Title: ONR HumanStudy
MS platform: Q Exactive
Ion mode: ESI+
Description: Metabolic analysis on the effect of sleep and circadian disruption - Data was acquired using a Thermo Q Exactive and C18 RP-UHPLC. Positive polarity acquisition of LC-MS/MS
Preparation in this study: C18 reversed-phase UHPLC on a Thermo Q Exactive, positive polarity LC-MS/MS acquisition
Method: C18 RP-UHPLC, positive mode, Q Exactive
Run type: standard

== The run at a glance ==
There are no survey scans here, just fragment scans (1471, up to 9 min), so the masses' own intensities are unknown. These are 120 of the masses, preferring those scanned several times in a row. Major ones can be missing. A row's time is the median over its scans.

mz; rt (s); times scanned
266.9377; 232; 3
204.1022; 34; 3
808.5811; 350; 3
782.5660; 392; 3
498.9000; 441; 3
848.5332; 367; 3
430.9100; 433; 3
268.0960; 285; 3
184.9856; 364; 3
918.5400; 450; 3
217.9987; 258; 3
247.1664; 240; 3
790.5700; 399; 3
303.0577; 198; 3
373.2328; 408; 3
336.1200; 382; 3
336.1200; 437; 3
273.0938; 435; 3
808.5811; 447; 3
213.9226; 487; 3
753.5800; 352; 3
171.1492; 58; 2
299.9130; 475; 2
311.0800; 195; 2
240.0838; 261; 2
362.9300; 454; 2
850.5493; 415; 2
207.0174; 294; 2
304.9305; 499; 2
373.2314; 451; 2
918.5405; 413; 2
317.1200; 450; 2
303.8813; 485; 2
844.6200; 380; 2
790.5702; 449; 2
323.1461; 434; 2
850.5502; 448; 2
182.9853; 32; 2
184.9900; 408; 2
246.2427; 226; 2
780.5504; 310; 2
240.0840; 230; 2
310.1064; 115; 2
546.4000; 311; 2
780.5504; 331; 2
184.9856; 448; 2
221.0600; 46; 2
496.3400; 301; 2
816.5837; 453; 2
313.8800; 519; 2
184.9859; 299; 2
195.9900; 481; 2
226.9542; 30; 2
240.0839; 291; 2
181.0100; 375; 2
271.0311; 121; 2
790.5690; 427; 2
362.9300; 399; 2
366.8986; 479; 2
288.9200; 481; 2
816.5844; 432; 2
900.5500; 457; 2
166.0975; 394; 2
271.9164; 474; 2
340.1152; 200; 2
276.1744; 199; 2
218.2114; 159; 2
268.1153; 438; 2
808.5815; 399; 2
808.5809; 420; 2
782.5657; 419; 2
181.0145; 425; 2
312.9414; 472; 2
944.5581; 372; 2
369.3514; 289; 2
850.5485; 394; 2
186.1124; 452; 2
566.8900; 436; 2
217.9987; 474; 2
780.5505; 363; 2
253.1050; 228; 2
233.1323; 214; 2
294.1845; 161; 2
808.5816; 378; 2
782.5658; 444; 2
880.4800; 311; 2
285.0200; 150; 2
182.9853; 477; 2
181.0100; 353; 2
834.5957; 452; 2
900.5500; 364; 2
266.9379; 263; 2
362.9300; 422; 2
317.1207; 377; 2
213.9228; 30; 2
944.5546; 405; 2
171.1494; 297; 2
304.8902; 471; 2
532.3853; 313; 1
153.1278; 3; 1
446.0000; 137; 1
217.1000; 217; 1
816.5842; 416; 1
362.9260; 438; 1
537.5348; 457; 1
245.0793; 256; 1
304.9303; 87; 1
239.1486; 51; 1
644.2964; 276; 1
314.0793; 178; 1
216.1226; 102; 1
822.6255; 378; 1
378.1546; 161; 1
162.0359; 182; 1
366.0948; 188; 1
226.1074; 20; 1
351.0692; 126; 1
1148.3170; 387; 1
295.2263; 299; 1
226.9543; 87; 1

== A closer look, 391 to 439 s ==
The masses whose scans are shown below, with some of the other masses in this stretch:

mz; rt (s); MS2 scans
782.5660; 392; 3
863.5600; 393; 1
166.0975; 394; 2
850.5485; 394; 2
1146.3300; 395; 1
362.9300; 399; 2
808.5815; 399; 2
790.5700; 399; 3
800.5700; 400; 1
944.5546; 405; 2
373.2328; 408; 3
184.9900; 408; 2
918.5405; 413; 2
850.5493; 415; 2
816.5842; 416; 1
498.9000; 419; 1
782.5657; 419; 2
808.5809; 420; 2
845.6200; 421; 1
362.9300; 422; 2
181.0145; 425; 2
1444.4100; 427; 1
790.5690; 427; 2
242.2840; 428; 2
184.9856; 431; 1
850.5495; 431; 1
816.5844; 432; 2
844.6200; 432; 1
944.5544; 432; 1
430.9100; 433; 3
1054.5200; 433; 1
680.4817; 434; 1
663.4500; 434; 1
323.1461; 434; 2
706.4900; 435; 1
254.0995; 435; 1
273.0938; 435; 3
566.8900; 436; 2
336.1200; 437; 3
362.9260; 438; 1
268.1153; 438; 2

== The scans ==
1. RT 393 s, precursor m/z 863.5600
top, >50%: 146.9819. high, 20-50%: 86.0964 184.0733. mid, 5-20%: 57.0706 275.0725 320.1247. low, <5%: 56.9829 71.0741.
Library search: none. Formula: undetermined.

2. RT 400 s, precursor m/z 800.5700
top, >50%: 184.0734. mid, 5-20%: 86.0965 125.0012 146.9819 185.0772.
Tentatively the lipid PC 36:4;O (C44H80NO9P, [M+H]+). What was isolated is the M+2 isotope of that ion.

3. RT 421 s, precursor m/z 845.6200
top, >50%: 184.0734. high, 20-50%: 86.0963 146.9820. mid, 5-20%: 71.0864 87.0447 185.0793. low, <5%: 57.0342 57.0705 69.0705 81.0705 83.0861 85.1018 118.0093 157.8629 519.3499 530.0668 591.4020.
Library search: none. Formula: undetermined.

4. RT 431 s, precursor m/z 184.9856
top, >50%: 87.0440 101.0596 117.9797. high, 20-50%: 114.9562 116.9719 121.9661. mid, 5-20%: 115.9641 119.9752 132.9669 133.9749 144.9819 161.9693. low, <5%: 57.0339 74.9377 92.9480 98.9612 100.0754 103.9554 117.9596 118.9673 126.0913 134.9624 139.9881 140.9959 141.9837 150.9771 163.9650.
Likely inorganic or metal-containing ion.

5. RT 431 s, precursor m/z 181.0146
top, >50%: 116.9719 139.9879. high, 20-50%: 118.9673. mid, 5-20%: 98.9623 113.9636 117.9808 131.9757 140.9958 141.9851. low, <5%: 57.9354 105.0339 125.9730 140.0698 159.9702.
Likely inorganic or metal-containing ion.

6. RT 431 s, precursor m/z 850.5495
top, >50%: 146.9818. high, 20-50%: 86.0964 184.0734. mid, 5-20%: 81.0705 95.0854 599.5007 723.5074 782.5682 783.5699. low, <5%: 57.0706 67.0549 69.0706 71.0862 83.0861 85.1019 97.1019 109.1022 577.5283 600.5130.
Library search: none. Formula: undetermined.

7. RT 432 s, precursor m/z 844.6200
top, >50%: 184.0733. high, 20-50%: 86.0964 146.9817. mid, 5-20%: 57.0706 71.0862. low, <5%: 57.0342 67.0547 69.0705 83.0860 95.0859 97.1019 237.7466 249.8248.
Tentative composition C48H88NNaO7P+. This ion alone may not settle the call.
Peak assignments:
57.0706: C4H9+
69.0705: C5H9+
71.0862: C5H11+
86.0964: C5H12N+
95.0859: C7H11+
146.9817: C2H5NaO4P+

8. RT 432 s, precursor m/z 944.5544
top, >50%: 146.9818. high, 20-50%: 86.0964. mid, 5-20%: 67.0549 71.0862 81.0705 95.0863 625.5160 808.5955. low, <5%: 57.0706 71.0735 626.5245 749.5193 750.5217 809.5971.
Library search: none. Formula: undetermined.

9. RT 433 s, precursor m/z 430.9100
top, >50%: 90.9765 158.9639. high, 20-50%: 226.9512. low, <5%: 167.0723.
Likely salt cluster ion.

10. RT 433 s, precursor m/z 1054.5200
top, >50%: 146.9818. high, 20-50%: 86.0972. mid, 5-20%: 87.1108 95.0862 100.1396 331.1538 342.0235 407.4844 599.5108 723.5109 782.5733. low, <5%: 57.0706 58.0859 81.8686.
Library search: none. Formula: undetermined.

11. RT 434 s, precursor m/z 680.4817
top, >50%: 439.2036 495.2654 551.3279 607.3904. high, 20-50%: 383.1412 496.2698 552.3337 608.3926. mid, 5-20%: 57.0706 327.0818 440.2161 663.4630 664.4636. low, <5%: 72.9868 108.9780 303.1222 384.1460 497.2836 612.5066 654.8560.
[M+NH4]+ of C42H63O4P, probably Tris(2,4-di-tert-butylphenyl)phosphate, CC(C)(C)c1ccc(OP(=O)(Oc2ccc(C(C)(C)C)cc2C(C)(C)C)Oc2ccc(C(C)(C)C)cc2C(C)(C)C)c(C(C)(C)C)c1. Likely class: Organic phosphoric acids and derivatives.
Possible structures for C42H63O4P [M+NH4]+ (probability):
Tris(2,4-di-tert-butylphenyl)phosphate, CC(C)(C)c1ccc(OP(=O)(Oc2ccc(C(C)(C)C)cc2C(C)(C)C)Oc2ccc(C(C)(C)C)cc2C(C)(C)C)c(C(C)(C)C)c1 84%
not listed 16%
Peak assignments:
57.0706: C4H9+
383.1412: C22H24O4P+
439.2036: C26H32O4P+
495.2654: C30H40O4P+
497.2836: C30H42O4P+
551.3279: C34H48O4P+
552.3337: C34H49O4P+•
607.3904: C38H56O4P+ (loss of C4H11N)

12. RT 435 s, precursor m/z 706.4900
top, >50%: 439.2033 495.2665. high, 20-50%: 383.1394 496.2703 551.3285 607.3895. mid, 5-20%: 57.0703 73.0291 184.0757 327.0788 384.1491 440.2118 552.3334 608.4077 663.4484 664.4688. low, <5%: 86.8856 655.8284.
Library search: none. Formula: undetermined.

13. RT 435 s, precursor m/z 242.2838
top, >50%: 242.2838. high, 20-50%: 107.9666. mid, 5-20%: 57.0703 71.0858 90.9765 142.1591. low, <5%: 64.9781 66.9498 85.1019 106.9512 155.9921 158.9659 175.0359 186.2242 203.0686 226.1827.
Ion formula C16H36N+; adduct and structure open.

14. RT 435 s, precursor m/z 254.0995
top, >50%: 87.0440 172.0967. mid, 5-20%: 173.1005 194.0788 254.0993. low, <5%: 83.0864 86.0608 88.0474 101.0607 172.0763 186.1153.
[M+Na]+ of C10H17NO5; best candidate, uncertain: 2-[acetyl(2-acetyloxyethyl)amino]ethyl acetate, CC(=O)OCCN(CCOC(C)=O)C(C)=O.
Possible structures for C10H17NO5 [M+Na]+ (probability):
2-[acetyl(2-acetyloxyethyl)amino]ethyl acetate, CC(=O)OCCN(CCOC(C)=O)C(C)=O 65%
not listed 35%
Peak assignments:
87.0440: C4H7O2+
172.0967: C8H14NO3+ (loss of C2H3NaO2)
194.0788: C8H13NNaO3+ (loss of C2H4O2)
254.0993: C10H17NNaO5+ precursor

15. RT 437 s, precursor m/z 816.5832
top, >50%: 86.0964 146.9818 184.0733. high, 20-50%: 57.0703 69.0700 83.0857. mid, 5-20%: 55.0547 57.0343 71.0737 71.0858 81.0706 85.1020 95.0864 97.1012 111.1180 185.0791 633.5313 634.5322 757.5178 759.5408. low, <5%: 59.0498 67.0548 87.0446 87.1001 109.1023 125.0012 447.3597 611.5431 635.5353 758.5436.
Tentative composition C48H83NO7P+. This ion alone may not settle the call.
Peak assignments:
55.0547: C4H7+
57.0343: C3H5O+
57.0703: C4H9+
69.0700: C5H9+
71.0858: C5H11+
81.0706: C6H9+
83.0857: C6H11+
85.1020: C6H13+
86.0964: C5H12N+
95.0864: C7H11+
97.1012: C7H13+
184.0733: C5H15NO4P+
757.5178: C45H74O7P+ (loss of C3H9N)

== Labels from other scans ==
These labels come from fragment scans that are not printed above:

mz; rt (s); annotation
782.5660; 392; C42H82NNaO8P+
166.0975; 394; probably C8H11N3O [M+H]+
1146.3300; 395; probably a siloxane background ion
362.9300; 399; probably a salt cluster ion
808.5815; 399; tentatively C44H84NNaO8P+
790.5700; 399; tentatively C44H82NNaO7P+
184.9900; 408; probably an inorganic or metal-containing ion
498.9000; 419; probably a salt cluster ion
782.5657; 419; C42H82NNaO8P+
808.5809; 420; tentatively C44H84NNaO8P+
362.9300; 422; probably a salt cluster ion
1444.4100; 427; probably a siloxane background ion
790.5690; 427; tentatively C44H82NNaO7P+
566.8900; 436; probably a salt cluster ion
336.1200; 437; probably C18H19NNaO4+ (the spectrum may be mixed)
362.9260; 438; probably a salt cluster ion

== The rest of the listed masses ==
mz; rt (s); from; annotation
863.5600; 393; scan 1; no label
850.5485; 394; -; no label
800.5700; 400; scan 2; perhaps an isotope peak of C44H81NO9P+
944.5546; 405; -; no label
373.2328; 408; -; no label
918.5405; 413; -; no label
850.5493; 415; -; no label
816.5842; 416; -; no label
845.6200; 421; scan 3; no label
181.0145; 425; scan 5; probably an inorganic or metal-containing ion
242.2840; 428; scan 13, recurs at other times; probably C16H36N+ (perhaps background, or a peak's tail)
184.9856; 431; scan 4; probably an inorganic or metal-containing ion
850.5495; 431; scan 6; no label
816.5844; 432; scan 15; tentatively C48H83NO7P+
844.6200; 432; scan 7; tentatively C48H88NNaO7P+
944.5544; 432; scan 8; no label
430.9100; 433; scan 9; probably a salt cluster ion
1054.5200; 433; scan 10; no label
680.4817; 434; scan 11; likely Tris(2,4-di-tert-butylphenyl)phosphate, C42H63O4P [M+NH4]+, usually a lab contaminant
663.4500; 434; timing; probably [M+H]+ of the molecule that gives 680.4817 (likely Tris(2,4-di-tert-butylphenyl)phosphate), usually a lab contaminant
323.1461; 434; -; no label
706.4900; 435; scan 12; no label
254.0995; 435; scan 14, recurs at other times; tentatively 2-[acetyl(2-acetyloxyethyl)amino]ethyl acetate, C10H17NO5 [M+Na]+, usually a lab contaminant (perhaps background, or a peak's tail)
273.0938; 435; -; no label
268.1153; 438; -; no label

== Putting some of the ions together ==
- At 434 s, 2 masses probably come from one molecule, likely Tris(2,4-di-tert-butylphenyl)phosphate (C42H63O4P), usually a lab contaminant: 680.4817 [M+NH4]+ and 663.4500 [M+H]+.